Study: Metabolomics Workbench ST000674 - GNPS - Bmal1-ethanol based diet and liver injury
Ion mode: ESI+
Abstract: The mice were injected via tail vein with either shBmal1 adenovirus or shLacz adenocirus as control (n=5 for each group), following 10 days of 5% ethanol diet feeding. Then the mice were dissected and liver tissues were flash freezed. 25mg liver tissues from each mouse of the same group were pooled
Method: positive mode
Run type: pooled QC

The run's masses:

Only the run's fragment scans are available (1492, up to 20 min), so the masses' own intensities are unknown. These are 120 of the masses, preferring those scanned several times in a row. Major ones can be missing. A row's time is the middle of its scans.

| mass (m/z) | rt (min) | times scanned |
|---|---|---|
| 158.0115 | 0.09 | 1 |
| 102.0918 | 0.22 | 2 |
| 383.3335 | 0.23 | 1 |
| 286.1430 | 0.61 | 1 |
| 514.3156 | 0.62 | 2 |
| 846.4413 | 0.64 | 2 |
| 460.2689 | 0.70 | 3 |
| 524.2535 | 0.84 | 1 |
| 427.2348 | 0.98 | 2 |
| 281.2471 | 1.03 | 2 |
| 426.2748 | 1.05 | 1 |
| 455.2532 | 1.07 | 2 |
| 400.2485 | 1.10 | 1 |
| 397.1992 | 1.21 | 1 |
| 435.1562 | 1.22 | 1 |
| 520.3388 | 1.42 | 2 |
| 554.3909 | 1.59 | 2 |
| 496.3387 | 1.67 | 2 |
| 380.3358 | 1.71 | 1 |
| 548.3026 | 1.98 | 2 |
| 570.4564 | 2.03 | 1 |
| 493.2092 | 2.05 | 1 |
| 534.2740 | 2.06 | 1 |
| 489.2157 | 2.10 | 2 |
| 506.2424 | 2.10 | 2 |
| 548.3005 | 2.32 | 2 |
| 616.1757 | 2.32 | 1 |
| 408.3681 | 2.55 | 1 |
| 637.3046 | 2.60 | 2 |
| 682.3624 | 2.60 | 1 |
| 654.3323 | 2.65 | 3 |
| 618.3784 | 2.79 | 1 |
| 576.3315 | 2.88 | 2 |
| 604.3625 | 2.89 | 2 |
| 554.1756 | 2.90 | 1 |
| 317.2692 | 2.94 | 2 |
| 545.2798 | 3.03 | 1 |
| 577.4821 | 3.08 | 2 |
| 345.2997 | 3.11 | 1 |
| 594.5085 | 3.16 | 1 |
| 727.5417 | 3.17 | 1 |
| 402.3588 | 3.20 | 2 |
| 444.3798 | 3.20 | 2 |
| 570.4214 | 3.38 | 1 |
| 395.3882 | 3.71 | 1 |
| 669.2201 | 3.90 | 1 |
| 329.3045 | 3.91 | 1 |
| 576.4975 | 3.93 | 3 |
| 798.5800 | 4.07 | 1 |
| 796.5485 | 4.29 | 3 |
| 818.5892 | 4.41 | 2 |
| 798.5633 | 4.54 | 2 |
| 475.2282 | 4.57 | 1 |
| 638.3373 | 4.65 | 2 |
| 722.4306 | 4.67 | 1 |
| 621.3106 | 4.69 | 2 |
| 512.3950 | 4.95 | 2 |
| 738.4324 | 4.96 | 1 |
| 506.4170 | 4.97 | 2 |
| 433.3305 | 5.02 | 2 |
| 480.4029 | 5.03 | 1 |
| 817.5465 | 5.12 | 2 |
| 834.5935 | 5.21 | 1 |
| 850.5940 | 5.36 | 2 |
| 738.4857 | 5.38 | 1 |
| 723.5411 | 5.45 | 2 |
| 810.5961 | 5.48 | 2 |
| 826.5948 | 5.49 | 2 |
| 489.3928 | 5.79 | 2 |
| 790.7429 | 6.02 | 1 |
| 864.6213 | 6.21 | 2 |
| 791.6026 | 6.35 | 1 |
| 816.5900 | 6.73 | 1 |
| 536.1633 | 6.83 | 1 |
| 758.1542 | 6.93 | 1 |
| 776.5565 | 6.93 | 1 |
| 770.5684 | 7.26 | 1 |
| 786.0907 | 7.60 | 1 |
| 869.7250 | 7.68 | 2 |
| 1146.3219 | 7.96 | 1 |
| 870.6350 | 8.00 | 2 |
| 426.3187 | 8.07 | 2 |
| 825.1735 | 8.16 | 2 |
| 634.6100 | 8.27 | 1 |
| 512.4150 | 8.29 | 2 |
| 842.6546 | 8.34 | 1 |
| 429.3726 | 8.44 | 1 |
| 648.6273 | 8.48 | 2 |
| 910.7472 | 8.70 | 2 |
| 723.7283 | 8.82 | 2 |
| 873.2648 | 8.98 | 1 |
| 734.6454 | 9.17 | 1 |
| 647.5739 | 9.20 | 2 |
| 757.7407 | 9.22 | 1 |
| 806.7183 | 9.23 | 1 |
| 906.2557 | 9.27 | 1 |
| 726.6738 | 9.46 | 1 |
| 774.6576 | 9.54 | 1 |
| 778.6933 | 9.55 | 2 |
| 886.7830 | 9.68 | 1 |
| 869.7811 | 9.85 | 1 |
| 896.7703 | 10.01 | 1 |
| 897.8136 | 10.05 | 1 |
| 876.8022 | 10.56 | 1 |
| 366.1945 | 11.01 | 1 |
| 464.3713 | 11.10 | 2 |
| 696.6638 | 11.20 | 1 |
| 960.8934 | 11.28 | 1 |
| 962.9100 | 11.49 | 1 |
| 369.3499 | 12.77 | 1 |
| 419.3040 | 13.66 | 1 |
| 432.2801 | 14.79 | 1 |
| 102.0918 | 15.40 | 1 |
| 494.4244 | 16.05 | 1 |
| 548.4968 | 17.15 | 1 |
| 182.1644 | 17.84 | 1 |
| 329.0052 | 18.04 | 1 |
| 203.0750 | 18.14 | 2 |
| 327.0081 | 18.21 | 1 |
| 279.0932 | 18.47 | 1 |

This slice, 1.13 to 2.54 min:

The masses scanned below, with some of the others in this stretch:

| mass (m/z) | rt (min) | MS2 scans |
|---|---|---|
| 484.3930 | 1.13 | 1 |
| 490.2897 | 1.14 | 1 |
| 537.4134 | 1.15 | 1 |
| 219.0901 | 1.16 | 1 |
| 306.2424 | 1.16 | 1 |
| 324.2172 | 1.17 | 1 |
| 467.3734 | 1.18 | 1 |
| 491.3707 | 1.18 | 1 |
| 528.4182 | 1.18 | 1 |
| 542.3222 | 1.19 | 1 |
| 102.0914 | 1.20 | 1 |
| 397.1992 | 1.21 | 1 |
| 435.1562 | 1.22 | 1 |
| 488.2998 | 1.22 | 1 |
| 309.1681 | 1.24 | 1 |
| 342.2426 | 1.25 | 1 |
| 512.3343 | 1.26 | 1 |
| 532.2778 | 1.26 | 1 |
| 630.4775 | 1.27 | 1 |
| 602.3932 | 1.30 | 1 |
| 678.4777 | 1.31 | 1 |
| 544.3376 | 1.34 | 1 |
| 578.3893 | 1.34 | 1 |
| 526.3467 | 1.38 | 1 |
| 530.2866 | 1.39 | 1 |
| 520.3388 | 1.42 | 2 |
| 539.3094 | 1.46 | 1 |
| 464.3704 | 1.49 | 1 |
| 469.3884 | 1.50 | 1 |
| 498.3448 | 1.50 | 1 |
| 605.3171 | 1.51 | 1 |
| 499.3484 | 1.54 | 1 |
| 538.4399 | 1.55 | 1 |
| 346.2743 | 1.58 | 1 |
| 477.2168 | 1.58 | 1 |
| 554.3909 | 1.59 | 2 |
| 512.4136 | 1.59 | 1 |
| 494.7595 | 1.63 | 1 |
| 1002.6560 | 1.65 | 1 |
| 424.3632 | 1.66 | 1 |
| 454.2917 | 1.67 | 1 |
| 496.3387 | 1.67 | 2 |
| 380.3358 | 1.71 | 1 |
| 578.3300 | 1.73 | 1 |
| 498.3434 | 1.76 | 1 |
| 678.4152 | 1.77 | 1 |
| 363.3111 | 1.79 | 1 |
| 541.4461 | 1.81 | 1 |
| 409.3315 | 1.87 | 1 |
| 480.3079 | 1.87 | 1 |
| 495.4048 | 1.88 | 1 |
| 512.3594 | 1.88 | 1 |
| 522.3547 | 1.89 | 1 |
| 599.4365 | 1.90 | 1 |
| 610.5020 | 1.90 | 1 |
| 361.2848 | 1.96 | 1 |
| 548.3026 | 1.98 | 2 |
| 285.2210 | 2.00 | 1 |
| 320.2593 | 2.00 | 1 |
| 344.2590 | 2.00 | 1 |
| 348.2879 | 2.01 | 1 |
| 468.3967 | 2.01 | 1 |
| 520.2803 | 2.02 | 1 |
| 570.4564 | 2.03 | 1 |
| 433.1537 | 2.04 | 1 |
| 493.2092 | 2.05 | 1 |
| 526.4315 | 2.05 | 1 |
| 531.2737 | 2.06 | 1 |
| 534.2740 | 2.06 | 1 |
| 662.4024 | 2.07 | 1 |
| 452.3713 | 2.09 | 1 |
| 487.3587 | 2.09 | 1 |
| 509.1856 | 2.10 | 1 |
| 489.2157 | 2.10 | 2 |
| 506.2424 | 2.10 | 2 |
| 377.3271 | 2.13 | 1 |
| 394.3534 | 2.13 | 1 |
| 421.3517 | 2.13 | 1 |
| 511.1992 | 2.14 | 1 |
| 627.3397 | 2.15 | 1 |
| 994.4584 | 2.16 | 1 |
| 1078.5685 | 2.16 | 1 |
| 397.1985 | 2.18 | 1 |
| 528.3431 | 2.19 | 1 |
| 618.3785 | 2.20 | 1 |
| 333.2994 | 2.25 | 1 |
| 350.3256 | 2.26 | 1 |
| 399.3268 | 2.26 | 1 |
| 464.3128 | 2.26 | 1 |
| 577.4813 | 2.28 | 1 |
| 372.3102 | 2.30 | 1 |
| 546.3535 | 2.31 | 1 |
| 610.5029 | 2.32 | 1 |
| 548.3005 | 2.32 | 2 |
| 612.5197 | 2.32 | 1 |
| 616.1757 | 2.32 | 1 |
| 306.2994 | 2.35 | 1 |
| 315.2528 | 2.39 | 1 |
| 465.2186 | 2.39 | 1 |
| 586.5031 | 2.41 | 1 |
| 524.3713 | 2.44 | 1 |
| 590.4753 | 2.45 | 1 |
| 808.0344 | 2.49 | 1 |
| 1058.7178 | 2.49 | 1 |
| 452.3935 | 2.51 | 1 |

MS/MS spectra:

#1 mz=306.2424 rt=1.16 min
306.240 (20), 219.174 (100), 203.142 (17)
Tentative composition C19H32NO2+. This spectrum alone may not be enough to confirm it.

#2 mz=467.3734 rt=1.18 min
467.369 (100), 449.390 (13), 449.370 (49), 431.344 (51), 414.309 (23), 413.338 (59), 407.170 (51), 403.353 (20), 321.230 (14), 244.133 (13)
Tentative composition C28H51O5+. This scan alone may not settle the call.

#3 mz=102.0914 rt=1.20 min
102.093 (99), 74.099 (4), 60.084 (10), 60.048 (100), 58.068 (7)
Tentative composition C5H12NO+.

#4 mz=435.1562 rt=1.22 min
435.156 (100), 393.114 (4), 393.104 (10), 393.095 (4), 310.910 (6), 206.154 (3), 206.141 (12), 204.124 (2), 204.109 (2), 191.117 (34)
Tentative composition C24H28KO5+. Another ion of the same compound would help confirm this.

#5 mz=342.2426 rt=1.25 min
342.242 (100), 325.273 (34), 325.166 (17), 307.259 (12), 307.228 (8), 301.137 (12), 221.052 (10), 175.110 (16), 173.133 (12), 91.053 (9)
Fragments with one fitting formula: 173.133 C13H17+.

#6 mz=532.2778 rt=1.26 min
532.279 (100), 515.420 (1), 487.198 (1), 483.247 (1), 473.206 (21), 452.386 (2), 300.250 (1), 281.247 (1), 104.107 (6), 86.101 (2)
Precursor loses C3H9N to 473.206. Fragments with one fitting formula: 104.107 C5H14NO+.

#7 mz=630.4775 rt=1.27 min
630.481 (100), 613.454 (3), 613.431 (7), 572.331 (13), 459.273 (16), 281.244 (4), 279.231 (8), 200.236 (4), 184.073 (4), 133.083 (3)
Tentative composition C31H68NO11+. This spectrum alone may not be enough to confirm it.

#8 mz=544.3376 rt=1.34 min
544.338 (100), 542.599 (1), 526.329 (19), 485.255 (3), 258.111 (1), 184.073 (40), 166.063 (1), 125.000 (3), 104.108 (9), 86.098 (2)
lysophosphatidylcholine; LPC 20:4; C28H50NO7P; [M+H]+.

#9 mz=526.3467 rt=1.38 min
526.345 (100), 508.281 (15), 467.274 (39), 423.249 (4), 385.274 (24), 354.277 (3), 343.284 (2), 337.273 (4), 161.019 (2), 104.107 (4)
Precursor loses C3H9N to 467.274. Fragments with one fitting formula: 104.107 C5H14NO+.

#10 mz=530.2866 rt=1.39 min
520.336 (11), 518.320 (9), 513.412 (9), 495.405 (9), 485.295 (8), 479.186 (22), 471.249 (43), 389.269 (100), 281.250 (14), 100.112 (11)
Peaks explained: 389.269 C24H37O4+, 100.112 C6H14N+. Ion C26H45NO8P+, likely [M+H]+ of C26H44NO8P; structure open. Class: Glycerophospholipids.

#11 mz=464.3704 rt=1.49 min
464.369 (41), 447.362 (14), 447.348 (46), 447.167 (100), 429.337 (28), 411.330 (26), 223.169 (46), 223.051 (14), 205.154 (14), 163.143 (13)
Tentative composition C28H50NO4+. This scan alone may not settle the call.

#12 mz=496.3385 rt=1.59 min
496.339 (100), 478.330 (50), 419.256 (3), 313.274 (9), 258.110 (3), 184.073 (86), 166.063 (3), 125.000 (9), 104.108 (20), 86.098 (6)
LPC 16:0, C24H50NO7P, [M+H]+; lysophosphatidylcholine by its class-specific fragments.

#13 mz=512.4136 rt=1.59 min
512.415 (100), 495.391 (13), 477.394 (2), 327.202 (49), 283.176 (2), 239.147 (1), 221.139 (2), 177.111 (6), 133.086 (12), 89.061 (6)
Ion C26H58NO8+, likely [M+NH4]+ of C26H54O8; structure open.
Candidates for C26H54O8 [M+NH4]+, with the chance of each: 0.14 Dodecylheptaglycol, CCCCCCCCCCCCOCCOCCOCCOCCOCCOCCOCCO; 0.07 CCCCCCCCCCC(C)OCCOCCOCCOCCOCCOCCOCCO (in silico); 0.06 CCCCCCCC(CCCC)OCCOCCOCCOCCOCCOCCOCCO; 0.73 none of these

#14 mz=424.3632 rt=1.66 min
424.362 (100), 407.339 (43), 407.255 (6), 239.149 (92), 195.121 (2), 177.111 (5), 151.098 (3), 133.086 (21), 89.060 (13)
Fragment formulas: 407.339 C22H47O6+, 239.149 C10H23O6+. Laureth-5, CCCCCCCCCCCCOCCOCCOCCOCCOCCO or a close isomer (C22H46O6, [M+NH4]+).
Candidates for C22H46O6 [M+NH4]+, with the chance of each: 0.39 Laureth-5, CCCCCCCCCCCCOCCOCCOCCOCCOCCO; 0.04 CCCCCCCCCCC(C)OCCOCCOCCOCCOCCO; 0.57 none of these

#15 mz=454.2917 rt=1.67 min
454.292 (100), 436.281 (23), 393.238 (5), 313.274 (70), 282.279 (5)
Assigned ions: 313.274 C19H37O3+, 282.279 C18H36NO+. Fragments are those of a lysophosphatidylethanolamine. Mass fits LPE 16:0, C21H44NO7P, as [M+H]+.

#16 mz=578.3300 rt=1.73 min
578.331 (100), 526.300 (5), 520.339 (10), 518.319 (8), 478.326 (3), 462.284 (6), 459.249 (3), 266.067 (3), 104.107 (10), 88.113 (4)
Fragments with one fitting formula: 104.107 C5H14NO+, 88.113 C5H14N+.

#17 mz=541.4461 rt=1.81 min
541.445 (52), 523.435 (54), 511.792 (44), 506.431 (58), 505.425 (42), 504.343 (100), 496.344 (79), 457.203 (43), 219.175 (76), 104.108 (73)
Precursor loses 2 H2O to 505.425. Fragments with one fitting formula: 104.108 C5H14NO+.

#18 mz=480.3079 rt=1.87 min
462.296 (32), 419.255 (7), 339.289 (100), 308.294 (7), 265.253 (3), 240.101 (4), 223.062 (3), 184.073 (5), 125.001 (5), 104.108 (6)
Composition C23H47NO7P+; not identified further.

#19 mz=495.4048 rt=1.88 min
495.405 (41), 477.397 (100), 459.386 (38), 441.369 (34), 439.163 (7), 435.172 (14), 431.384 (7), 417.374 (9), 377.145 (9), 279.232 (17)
Precursor loses H2O to 477.397, 2 H2O to 459.386.

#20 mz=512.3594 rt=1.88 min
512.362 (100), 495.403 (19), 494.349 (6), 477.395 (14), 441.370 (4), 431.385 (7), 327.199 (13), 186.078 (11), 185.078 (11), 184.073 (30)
Precursor loses H2O to 494.349.

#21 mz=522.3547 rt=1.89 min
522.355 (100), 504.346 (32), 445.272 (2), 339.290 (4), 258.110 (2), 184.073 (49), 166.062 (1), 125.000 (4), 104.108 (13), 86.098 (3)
Peaks explained: 504.346 C26H51NO6P+, 339.290 C21H39O3+, 258.110 C8H21NO6P+, 184.073 C5H15NO4P+, 125.000 C2H6O4P+, 104.108 C5H14NO+. lysophosphatidylcholine; LPC 18:1; C26H52NO7P; [M+H]+.

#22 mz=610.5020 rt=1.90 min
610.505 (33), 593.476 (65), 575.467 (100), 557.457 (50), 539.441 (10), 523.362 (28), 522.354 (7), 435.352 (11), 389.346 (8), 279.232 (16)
Assigned product ions: 593.476 C36H65O6+, 575.467 C36H63O5+, 557.457 C36H61O4+, 279.232 C18H31O2+. Ion C36H68NO6+, likely [M+NH4]+ of C36H64O6; structure open.

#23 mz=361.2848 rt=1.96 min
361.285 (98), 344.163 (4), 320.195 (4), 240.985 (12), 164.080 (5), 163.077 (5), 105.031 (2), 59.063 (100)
Composition C22H37N2O2+; not identified further. Another ion of the same compound would help confirm this. Some main peaks are unassigned, so the spectrum may be mixed.

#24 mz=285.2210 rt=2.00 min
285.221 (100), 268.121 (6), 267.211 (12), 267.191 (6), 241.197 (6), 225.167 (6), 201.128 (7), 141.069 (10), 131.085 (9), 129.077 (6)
Composition C20H29O+; not identified further.

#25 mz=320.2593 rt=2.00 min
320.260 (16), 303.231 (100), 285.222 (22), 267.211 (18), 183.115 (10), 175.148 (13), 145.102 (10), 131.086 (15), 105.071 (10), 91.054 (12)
Fragment formulas: 303.231 C20H31O2+, 285.222 C20H29O+. Composition C20H34NO2+; not identified further.

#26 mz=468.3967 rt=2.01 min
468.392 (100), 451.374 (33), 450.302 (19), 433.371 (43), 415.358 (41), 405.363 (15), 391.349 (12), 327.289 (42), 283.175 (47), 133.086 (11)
Precursor loses NH3 to 451.374.

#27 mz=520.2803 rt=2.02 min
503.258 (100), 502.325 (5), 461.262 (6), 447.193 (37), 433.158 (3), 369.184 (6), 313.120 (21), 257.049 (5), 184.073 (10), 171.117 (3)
Tentative formulas, best first: C30H38N3O5+ 0.19.

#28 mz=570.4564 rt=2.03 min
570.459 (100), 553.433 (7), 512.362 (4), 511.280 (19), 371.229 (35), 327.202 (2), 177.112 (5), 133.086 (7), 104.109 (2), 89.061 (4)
Fragments: 553.433 C29H61O9+, 371.229 C16H35O9+, 177.112 C8H17O4+, 133.086 C6H13O3+. Ion C29H64NO9+, likely [M+NH4]+ of C29H60O9; structure open.
Candidates for C29H60O9 [M+NH4]+, with the chance of each: 0.23 CCCCCCCCCCCC(C)OCCOCCOCCOCCOCCOCCOCCOCCO; 0.06 CCCCCCCCCCCCCOCCOCCOCCOCCOCCOCCOCCOCCO; 0.03 CCCCCCC(CCCCCC)OCCOCCOCCOCCOCCOCCOCCOCCO (in silico); 0.68 none of these

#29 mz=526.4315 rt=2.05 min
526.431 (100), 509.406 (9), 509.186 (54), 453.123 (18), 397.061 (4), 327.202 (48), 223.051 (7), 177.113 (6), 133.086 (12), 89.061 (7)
Fragment formulas: 509.406 C27H57O8+, 327.202 C14H31O8+. Ion C27H60NO8+, likely [M+NH4]+ of C27H56O8; structure open.

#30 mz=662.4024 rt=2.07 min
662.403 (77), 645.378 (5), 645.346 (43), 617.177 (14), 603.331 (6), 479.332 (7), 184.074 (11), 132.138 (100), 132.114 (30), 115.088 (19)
Fragments with one fitting formula: 132.138 C7H18NO+, 132.114 C5H14N3O+, 115.088 C5H11N2O+.

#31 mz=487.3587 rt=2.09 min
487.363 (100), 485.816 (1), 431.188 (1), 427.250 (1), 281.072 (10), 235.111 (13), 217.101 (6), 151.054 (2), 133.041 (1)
Tentative composition C25H52NaO7+. Another ion of the same compound would help confirm this.

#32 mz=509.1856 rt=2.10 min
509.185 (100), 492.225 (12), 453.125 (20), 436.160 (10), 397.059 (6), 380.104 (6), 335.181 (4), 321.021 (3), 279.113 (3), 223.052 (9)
Precursor loses C4H8 to 453.125.

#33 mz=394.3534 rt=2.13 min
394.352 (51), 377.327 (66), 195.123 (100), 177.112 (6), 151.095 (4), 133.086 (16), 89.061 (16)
Peaks explained: 377.327 C21H45O5+, 195.123 C8H19O5+. Ion C21H48NO5+, likely [M+NH4]+ of C21H44O5; structure open.
Candidates for C21H44O5 [M+NH4]+, with the chance of each: 0.26 2-[2-[2-(2-tridecoxyethoxy)ethoxy]ethoxy]ethanol, CCCCCCCCCCCCCOCCOCCOCCOCCO; 0.03 2-[2-[2-[2-(11-methyldodecoxy)ethoxy]ethoxy]ethoxy]ethanol, CC(C)CCCCCCCCCCOCCOCCOCCOCCO; 0.71 none of these

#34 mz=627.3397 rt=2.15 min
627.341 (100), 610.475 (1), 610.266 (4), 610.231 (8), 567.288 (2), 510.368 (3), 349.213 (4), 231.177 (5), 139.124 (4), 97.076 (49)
Fragments with one fitting formula: 139.124 C8H15N2+, 97.076 C5H9N2+.

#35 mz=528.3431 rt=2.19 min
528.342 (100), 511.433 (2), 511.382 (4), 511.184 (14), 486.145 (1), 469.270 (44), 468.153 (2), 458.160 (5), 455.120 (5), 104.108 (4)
Fragment formulas: 469.270 C23H43NaO6P+, 104.108 C5H14NO+. Composition C26H52NNaO6P+; not identified further.

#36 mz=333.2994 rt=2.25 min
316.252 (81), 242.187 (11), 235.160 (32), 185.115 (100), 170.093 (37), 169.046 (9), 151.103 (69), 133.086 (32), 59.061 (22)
Composition C19H41O4+; not identified further. This scan alone may not settle the call.

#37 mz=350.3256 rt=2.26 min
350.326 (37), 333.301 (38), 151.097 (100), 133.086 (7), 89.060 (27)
[M+NH4]+ of C19H40O4; a weak lead is 2-[2-(2-tridecoxyethoxy)ethoxy]ethanol, CCCCCCCCCCCCCOCCOCCOCCO or something close to it.

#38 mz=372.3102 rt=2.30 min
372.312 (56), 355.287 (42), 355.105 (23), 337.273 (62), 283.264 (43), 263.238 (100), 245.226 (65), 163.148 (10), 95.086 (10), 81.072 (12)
Assigned product ions: 337.273 C21H37O3+, 263.238 C18H31O+, 245.226 C18H29+. Composition C21H42NO4+; not identified further. Class: Fatty Acyls.

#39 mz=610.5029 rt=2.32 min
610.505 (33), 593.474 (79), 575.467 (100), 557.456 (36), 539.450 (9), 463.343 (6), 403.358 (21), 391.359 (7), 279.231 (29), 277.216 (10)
Ion C36H68NO6+, likely [M+NH4]+ of C36H64O6; structure open.

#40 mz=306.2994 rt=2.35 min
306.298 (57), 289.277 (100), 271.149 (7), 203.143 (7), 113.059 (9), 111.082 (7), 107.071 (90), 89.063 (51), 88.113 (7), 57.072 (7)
Fragments with one fitting formula: 107.071 C4H11O3+, 88.113 C5H14N+.

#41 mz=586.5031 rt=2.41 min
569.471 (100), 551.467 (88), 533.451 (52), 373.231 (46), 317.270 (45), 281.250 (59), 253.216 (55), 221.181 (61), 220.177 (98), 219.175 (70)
Tentative composition C34H68NO6+. This spectrum alone may not be enough to confirm it.

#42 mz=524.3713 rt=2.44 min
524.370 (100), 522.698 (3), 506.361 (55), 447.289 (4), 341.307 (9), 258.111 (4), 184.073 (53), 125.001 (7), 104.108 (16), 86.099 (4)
[M+H]+ of LPC 18:0, C26H54NO7P (rule-based lipid annotation).

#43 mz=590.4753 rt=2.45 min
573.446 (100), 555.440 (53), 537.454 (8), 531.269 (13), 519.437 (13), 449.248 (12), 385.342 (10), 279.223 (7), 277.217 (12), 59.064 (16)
Tentative formulas, best first: C31H64N3O7+ 0.10. Precursor loses H2O + NH3 to 555.440.

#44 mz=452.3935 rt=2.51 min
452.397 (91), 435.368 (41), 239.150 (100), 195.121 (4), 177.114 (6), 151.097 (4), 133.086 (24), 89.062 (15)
Ion C24H54NO6+, likely [M+NH4]+ of C24H50O6; structure open.
Candidates for C24H50O6 [M+NH4]+, with the chance of each: 0.43 CCCCCCCCCCCCCCOCCOCCOCCOCCOCCO; 0.05 CCCCCCCCCCCCC(C)OCCOCCOCCOCCOCCO (in silico); 0.52 none of these

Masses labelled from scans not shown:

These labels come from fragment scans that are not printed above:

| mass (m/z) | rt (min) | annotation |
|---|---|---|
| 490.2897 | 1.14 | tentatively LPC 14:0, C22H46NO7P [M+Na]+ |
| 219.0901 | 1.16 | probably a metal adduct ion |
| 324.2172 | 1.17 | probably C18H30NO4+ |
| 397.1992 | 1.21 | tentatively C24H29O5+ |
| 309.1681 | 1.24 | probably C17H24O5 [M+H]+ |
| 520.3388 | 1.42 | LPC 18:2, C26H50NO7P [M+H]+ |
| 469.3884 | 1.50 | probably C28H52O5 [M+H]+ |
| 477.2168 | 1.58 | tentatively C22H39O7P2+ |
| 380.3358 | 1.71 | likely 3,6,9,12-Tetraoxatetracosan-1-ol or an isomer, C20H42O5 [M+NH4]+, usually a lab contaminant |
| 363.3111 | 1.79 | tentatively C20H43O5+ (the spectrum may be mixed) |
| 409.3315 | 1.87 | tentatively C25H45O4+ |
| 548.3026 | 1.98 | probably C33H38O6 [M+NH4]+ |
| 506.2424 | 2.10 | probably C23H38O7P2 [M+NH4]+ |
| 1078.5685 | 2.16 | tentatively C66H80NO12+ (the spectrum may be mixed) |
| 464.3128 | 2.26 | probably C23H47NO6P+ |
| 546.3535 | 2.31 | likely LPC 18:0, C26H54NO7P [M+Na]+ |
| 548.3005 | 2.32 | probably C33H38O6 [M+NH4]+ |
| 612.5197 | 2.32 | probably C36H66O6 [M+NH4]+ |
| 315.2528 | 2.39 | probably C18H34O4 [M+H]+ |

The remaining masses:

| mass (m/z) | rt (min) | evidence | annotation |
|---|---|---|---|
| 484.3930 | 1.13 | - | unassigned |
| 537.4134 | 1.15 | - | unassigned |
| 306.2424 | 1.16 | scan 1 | tentatively C19H32NO2+ |
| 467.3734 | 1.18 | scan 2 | tentatively C28H51O5+ |
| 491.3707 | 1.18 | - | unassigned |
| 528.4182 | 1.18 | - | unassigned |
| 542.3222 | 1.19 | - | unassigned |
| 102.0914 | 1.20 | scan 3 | tentatively C5H12NO+ |
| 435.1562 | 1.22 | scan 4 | tentatively C24H28KO5+ |
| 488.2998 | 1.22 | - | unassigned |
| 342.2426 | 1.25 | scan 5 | unassigned |
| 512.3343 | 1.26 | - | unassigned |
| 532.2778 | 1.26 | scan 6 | unassigned |
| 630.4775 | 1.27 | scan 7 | tentatively C31H68NO11+ |
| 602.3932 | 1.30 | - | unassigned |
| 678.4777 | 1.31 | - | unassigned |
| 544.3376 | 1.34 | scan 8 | LPC 20:4, C28H50NO7P [M+H]+ |
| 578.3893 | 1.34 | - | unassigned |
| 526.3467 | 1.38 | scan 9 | unassigned |
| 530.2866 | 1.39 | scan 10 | probably C26H44NO8P [M+H]+ |
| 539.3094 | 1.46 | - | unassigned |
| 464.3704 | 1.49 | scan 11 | tentatively C28H50NO4+ |
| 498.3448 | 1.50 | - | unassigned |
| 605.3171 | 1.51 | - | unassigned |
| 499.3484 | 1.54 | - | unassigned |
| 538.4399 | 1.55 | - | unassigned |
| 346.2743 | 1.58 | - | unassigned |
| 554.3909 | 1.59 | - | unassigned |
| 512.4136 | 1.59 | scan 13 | probably C26H54O8 [M+NH4]+ |
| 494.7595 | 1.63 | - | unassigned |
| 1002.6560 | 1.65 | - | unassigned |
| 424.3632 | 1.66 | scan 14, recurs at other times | Laureth-5 or an isomer, C22H46O6 [M+NH4]+, usually a lab contaminant (perhaps background, or a peak's tail) |
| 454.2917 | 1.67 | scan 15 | LPE 16:0, C21H44NO7P [M+H]+ |
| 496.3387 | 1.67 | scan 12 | LPC 16:0, C24H50NO7P [M+H]+ |
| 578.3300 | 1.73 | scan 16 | unassigned |
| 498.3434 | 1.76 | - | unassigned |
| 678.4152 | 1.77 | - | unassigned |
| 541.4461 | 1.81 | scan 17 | unassigned |
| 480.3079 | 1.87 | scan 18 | C23H47NO7P+ |
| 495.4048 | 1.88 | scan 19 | unassigned |
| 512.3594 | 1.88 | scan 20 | unassigned |
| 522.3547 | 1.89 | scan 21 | LPC 18:1, C26H52NO7P [M+H]+ |
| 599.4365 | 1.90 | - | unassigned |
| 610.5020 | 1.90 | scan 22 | probably C36H64O6 [M+NH4]+ |
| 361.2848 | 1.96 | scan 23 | probably C22H37N2O2+ (the spectrum may be mixed) |
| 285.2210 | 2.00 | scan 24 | probably C20H29O+ |
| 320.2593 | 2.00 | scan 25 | C20H34NO2+ |
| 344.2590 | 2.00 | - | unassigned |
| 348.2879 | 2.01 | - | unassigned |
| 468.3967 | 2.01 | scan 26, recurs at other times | unassigned (perhaps background, or a peak's tail) |
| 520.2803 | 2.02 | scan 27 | unassigned |
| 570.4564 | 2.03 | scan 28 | probably C29H60O9 [M+NH4]+ |
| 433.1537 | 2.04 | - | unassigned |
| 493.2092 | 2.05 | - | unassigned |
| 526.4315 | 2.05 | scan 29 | probably C27H56O8 [M+NH4]+ |
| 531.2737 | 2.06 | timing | probably [M+H]+ of the molecule that gives 548.3026 (C33H38O6) |
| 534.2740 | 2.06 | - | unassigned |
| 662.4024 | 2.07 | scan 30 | unassigned |
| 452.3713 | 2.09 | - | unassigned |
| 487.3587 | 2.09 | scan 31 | tentatively C25H52NaO7+ |
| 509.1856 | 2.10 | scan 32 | unassigned |
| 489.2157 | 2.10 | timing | probably [M+H]+ of the molecule that gives 506.2424 (C23H38O7P2) |
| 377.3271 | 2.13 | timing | probably [M+H]+ of the molecule that gives 394.3534 (C21H44O5) |
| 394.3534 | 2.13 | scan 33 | probably C21H44O5 [M+NH4]+ |
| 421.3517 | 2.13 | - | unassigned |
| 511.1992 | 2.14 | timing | probably [M+Na]+ of the molecule that gives 506.2424 (C23H38O7P2) |
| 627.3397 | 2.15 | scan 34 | unassigned |
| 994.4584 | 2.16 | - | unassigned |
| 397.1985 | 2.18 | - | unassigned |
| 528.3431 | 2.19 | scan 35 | C26H52NNaO6P+ |
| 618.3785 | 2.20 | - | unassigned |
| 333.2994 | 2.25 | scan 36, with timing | probably [M+H]+ of the molecule that gives 350.3256 (tentatively 2-[2-(2-tridecoxyethoxy)ethoxy]ethanol or an isomer), usually a lab contaminant |
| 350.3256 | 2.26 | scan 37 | tentatively 2-[2-(2-tridecoxyethoxy)ethoxy]ethanol or an isomer, C19H40O4 [M+NH4]+, usually a lab contaminant |
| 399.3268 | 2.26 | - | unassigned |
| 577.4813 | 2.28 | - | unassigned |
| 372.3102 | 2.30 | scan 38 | C21H42NO4+ |
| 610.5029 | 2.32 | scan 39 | probably C36H64O6 [M+NH4]+ |
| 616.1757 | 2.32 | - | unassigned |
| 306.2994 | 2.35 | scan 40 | unassigned |
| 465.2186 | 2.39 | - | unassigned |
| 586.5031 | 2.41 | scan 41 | tentatively C34H68NO6+ |
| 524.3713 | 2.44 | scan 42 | LPC 18:0, C26H54NO7P [M+H]+ |
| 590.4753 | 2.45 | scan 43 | unassigned |
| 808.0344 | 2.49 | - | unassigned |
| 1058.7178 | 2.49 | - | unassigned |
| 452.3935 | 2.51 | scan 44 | probably C24H50O6 [M+NH4]+, in a PEG-type series, so probably a contaminant |

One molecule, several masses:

- At 1.98 min, 2 masses probably come from one molecule, C33H38O6: 548.3026 [M+NH4]+ and 531.2737 [M+H]+.
- At 2.10 min, 3 masses probably come from one molecule, C23H38O7P2: 506.2424 [M+NH4]+, 489.2157 [M+H]+ and 511.1992 [M+Na]+.
- At 2.13 min, 2 masses probably come from one molecule, C21H44O5: 394.3534 [M+NH4]+ and 377.3271 [M+H]+.
- At 2.26 min, 2 masses probably come from one molecule, tentatively 2-[2-(2-tridecoxyethoxy)ethoxy]ethanol or an isomer (C19H40O4), usually a lab contaminant: 350.3256 [M+NH4]+ and 333.2994 [M+H]+.